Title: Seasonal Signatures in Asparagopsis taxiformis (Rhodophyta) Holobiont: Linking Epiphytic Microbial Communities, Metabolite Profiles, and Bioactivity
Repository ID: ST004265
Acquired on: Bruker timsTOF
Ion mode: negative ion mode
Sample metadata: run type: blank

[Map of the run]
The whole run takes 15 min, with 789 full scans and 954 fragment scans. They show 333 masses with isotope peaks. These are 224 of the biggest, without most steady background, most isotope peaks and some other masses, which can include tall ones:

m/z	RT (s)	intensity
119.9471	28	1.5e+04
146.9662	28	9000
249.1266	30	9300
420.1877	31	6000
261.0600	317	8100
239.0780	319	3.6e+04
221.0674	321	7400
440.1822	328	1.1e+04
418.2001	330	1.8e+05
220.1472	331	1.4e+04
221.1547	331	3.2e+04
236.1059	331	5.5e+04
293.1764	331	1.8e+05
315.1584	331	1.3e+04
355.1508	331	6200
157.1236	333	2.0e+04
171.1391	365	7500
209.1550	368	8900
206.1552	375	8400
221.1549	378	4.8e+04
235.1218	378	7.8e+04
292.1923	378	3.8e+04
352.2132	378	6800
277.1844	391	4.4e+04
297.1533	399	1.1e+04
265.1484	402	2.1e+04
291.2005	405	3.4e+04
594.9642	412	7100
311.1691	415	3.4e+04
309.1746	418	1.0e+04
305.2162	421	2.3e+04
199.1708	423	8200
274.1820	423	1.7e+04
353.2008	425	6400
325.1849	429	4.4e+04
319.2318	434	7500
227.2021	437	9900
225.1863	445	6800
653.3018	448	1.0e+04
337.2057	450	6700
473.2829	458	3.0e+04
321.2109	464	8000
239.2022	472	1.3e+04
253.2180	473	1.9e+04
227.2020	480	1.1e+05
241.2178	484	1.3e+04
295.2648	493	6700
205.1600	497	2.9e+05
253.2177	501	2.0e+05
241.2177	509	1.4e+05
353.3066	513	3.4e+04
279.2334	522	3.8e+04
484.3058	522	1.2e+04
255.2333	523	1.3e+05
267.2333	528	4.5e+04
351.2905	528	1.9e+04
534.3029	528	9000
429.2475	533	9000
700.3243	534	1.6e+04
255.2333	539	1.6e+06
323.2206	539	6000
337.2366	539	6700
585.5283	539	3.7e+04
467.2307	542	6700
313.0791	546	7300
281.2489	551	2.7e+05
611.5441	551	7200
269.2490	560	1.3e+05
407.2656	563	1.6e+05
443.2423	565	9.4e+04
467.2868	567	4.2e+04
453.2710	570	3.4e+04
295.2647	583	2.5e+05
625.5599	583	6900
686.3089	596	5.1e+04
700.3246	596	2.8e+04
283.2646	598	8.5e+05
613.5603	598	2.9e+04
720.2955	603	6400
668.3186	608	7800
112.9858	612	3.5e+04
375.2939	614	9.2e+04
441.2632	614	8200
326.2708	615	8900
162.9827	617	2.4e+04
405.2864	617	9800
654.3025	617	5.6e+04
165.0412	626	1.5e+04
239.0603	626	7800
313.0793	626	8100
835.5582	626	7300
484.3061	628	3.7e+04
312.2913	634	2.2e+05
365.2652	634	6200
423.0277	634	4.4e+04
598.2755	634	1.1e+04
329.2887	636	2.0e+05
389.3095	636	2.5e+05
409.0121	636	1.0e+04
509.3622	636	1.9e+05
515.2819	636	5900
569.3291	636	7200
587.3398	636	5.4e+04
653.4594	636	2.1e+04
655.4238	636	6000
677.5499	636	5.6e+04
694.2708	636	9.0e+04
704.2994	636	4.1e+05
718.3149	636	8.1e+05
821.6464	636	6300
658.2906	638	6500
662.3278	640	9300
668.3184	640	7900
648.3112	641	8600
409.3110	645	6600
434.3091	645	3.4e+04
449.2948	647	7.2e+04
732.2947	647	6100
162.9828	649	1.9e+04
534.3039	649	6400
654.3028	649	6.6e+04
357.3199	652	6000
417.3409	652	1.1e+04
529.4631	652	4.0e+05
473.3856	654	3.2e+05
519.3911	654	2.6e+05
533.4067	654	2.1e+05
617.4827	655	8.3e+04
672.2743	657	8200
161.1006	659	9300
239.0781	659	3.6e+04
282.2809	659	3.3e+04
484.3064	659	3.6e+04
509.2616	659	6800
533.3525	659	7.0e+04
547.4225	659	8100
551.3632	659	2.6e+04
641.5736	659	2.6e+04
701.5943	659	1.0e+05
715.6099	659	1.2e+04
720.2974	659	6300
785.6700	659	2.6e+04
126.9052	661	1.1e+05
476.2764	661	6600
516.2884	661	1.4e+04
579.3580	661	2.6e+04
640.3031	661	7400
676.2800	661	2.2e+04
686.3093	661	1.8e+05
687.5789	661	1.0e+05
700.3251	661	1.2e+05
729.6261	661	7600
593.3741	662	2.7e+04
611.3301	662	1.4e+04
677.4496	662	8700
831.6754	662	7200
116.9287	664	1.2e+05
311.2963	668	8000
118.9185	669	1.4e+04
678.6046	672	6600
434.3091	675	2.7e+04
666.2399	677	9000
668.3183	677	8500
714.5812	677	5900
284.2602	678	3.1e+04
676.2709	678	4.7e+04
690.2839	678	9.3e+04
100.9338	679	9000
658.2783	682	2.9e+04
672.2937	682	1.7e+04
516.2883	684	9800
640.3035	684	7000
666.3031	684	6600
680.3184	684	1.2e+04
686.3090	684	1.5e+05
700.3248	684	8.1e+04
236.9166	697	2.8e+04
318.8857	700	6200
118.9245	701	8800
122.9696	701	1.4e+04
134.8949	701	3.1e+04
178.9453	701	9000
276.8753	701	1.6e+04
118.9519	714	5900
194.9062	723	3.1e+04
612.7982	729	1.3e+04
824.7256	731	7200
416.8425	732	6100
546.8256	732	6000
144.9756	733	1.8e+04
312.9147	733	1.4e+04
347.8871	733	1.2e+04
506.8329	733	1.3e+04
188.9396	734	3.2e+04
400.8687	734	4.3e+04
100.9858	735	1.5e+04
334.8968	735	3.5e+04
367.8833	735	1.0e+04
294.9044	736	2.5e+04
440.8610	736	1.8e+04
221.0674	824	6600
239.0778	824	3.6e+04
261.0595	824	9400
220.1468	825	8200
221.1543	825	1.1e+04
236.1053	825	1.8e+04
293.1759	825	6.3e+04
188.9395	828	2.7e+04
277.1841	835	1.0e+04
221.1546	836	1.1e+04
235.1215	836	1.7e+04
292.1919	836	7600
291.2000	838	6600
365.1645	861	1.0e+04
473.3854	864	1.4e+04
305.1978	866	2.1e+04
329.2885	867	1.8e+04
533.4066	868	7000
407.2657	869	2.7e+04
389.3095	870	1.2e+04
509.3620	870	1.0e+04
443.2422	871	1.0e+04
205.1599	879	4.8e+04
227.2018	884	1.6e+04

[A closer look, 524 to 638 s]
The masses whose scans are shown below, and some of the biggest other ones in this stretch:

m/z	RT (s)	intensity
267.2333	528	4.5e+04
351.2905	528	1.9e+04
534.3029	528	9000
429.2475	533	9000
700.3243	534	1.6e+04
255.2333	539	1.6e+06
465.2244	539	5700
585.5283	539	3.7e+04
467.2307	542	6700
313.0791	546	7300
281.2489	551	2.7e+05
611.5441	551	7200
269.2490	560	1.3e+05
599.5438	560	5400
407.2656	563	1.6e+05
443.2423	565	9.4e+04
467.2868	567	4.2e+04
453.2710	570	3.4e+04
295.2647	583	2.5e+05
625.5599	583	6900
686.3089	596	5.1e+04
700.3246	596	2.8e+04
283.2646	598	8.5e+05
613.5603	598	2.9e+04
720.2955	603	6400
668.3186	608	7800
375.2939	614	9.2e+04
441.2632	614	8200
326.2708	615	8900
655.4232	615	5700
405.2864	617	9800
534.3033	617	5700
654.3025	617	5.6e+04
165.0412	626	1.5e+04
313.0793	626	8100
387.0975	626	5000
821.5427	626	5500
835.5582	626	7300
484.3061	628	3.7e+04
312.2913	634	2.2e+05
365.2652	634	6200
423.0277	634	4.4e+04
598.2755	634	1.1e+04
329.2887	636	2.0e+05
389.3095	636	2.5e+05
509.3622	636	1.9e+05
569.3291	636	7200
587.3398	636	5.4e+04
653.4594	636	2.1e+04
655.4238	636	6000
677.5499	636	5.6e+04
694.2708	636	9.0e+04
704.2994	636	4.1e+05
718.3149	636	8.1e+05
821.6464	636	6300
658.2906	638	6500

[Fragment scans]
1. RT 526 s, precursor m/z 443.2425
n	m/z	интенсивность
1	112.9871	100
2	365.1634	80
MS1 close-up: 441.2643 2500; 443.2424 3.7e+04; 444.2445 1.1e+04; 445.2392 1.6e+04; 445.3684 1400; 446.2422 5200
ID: The ion is C26H35O6-. This scan alone may not settle the call. Confidence 0.93.
Chance of each structure for C26H36O6 [M-H]-:
Bufotalin, CC(=O)OC1CC2(O)C3CCC4CC(O)CCC4(C)C3CCC2(C)C1c1ccc(=O)oc1 (28%)
other (72%)

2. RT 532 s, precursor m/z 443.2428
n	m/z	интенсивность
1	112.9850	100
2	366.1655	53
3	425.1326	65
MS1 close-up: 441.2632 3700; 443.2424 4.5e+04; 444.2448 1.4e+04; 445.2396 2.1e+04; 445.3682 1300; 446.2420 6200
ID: The ion is C26H35O6-. This scan alone may not settle the call. Some main peaks are unassigned, so the spectrum may be mixed.

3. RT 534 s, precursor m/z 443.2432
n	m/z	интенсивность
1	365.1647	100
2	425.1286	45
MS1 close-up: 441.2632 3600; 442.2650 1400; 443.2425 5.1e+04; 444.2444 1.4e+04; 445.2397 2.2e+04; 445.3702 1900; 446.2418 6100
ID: The ion is C26H35O6-. This scan alone may not settle the call. Some main peaks are unassigned, so the spectrum may be mixed.

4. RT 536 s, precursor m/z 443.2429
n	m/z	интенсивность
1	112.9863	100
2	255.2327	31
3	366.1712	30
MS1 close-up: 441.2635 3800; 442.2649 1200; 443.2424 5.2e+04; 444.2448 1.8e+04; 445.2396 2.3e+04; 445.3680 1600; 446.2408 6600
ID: Best ion formula, uncertain: C20H40ClO8-. Another ion of the same compound would help confirm this. Some main peaks are unassigned, so the spectrum may be mixed.

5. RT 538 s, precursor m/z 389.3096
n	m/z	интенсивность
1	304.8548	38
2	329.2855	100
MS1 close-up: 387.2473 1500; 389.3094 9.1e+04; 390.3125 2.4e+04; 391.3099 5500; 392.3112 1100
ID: Best ion formula, uncertain: C22H45O3S-. Another ion of the same compound would help confirm this.

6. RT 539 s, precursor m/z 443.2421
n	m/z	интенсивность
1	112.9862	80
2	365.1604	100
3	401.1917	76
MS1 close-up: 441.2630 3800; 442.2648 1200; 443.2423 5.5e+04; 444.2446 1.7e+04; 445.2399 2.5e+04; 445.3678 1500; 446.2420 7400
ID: Best ion formula, uncertain: C20H40ClO8-. Another ion of the same compound would help confirm this. Some main peaks are unassigned, so the spectrum may be mixed.

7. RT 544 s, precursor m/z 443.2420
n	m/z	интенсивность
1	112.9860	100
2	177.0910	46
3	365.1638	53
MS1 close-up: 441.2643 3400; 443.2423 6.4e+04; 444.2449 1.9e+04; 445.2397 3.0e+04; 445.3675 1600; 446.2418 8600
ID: The ion is C26H35O6-. This scan alone may not settle the call. Some main peaks are unassigned, so the spectrum may be mixed.

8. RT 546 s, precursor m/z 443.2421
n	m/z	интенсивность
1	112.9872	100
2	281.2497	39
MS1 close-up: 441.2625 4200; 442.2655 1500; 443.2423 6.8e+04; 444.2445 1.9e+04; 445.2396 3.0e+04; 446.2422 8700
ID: The ion is C26H35O6-. This scan alone may not settle the call. Confidence 0.92.
Chance of each structure for C26H36O6 [M-H]-:
Bufotalin, CC(=O)OC1CC2(O)C3CCC4CC(O)CCC4(C)C3CCC2(C)C1c1ccc(=O)oc1 (11%)
other (89%)

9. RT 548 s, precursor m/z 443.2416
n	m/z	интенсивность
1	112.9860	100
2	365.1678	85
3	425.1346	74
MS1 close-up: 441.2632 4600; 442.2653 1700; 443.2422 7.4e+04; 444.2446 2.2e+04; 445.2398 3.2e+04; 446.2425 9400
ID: Best ion formula, uncertain: C20H40ClO8-. Another ion of the same compound would help confirm this. Some main peaks are unassigned, so the spectrum may be mixed.

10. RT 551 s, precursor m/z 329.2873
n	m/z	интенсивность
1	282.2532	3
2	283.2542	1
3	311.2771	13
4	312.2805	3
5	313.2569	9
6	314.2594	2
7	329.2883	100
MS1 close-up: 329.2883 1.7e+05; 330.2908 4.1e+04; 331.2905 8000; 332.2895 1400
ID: Precursor loses H2O to 311.2771. Best ion formula, uncertain: C20H41OS-. This scan alone may not settle the call. Confidence 0.69.

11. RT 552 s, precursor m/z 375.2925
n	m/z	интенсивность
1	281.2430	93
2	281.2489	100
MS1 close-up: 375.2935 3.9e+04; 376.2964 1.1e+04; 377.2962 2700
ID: Best ion formula, uncertain: C21H43O3S-. Another ion of the same compound would help confirm this. Confidence 0.52.

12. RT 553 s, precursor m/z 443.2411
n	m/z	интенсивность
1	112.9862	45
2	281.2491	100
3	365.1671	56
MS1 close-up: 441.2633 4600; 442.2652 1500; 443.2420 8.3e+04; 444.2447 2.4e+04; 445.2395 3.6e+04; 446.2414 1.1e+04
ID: Best ion formula, uncertain: C20H40ClO8-. Another ion of the same compound would help confirm this. Some main peaks are unassigned, so the spectrum may be mixed.

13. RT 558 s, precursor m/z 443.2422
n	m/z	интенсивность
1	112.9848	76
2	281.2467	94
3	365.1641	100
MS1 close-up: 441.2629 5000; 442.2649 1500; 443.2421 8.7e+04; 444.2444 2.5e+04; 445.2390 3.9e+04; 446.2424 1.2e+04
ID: The ion is C26H35O6-. This scan alone may not settle the call. Some main peaks are unassigned, so the spectrum may be mixed.

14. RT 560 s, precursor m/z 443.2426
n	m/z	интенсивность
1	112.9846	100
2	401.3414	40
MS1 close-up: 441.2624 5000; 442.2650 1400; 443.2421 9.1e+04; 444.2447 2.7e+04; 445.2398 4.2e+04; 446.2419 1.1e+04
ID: The ion is C26H35O6-. This scan alone may not settle the call. Some main peaks are unassigned, so the spectrum may be mixed.

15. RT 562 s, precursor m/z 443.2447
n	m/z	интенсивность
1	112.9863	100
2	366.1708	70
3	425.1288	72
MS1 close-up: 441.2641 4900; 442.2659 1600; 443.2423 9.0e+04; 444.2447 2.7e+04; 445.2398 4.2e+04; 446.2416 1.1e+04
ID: The ion is C26H35O6-. This scan alone may not settle the call. Some main peaks are unassigned, so the spectrum may be mixed.

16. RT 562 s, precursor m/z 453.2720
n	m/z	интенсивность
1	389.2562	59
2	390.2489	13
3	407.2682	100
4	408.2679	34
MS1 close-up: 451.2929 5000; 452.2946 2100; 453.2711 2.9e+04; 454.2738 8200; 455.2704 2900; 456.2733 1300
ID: This mass peaks at the same time as that of scan 4, and the two masses fit one molecule, C20H40O8, as [M+Cl]- there and [M+HCOO]- here. That would make the ion C21H41O10-.

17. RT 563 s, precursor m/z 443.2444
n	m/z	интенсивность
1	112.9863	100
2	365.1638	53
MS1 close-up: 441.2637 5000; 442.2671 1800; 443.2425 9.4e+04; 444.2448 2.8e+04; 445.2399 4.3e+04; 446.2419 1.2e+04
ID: The ion is C26H35O6-. This scan alone may not settle the call. Some main peaks are unassigned, so the spectrum may be mixed.

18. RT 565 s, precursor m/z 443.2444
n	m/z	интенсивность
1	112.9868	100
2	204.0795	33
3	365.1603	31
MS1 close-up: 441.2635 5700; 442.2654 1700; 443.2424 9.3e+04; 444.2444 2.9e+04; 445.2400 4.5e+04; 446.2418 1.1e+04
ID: The ion is C26H35O6-. This scan alone may not settle the call.

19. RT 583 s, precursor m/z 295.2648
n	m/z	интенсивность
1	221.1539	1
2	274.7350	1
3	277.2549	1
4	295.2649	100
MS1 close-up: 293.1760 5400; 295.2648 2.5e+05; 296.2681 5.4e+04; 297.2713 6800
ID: Precursor loses H2O to 277.2549. The ion is C19H35O2-.

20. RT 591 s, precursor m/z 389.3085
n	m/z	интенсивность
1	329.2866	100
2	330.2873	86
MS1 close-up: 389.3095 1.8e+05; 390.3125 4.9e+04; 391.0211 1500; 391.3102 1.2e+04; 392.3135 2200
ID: Precursor loses C2H4O2 to 329.2866. The ion is C25H41O3-. This scan alone may not settle the call.

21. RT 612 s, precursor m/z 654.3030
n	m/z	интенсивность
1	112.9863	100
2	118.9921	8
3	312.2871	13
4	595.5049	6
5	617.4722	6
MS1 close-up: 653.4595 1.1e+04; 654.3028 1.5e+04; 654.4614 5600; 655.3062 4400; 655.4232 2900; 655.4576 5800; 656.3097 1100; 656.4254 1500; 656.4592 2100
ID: Not annotated.

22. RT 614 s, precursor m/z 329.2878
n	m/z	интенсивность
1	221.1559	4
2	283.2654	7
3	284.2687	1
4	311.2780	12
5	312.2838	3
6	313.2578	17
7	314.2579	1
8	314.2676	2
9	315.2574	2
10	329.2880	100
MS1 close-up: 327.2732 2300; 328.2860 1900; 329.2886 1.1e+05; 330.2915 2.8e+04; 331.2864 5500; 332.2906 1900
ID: Precursor loses H2O to 311.2780. Best ion formula, uncertain: C20H41OS-. This scan alone may not settle the call. Confidence 0.70.

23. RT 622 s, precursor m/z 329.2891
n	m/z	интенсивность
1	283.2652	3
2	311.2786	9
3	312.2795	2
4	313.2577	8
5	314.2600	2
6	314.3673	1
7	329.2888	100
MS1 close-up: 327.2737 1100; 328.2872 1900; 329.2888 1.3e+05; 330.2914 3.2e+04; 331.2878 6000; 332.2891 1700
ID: Precursor loses H2O to 311.2786. Best ion formula, uncertain: C20H41OS-. This scan alone may not settle the call. Confidence 0.70.

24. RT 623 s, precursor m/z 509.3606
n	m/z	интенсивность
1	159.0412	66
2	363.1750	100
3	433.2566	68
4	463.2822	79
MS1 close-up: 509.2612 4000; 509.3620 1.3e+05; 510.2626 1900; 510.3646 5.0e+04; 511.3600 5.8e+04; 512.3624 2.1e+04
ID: Best ion formula, uncertain: C27H54ClO6-. Another ion of the same compound would help confirm this. Some main peaks are unassigned, so the spectrum may be mixed.

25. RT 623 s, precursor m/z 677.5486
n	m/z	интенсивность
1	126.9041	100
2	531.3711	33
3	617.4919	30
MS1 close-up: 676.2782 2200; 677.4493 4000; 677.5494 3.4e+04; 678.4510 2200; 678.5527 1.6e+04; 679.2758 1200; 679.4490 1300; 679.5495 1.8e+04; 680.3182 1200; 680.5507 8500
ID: Likely inorganic or metal-containing ion. This scan alone may not settle the call. Confidence 0.78.

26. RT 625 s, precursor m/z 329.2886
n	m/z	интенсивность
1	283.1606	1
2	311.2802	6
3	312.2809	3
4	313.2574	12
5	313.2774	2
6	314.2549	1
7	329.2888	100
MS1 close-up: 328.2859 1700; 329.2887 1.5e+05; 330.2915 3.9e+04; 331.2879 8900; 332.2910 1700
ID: Best ion formula, uncertain: C20H41OS-. This scan alone may not settle the call.

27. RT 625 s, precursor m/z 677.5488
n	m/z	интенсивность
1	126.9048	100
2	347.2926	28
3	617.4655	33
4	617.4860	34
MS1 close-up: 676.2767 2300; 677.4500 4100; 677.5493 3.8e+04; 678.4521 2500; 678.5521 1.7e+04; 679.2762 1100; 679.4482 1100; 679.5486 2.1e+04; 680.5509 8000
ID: Likely inorganic or metal-containing ion. This scan alone may not settle the call. Confidence 0.78.

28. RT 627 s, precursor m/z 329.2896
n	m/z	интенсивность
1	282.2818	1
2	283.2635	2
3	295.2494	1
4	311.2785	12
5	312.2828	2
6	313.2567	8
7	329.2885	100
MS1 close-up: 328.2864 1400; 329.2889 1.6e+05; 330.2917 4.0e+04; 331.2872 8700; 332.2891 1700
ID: Precursor loses H2O to 311.2785. Best ion formula, uncertain: C20H41OS-. This scan alone may not settle the call. Confidence 0.70.

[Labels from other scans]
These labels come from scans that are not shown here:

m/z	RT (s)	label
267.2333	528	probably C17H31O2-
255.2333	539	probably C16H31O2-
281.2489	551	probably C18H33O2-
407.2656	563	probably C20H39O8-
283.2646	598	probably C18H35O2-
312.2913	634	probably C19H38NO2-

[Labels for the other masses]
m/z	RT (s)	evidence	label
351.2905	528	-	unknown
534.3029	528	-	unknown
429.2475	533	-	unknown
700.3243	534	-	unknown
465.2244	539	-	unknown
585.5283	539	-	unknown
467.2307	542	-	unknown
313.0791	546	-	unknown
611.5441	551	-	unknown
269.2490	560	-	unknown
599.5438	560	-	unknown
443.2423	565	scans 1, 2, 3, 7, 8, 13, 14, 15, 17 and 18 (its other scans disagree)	probably C26H35O6-
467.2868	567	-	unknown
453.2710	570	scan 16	tentatively C21H41O10-
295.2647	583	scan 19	probably C19H35O2-
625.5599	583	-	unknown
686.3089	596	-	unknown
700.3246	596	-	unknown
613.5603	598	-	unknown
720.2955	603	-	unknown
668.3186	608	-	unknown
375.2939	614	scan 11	tentatively C21H43O3S-
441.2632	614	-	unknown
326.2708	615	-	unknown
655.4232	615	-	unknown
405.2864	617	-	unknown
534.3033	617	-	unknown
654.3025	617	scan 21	unknown
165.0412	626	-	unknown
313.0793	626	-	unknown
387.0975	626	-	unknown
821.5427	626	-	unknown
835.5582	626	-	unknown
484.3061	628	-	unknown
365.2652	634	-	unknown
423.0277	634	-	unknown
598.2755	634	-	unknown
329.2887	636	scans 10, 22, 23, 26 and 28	tentatively C20H41OS-
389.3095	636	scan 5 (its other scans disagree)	tentatively C22H45O3S-
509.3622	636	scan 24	tentatively C27H54ClO6- (the spectrum may be mixed)
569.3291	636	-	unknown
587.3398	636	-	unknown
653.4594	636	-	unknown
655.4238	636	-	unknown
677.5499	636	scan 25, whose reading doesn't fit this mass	unknown
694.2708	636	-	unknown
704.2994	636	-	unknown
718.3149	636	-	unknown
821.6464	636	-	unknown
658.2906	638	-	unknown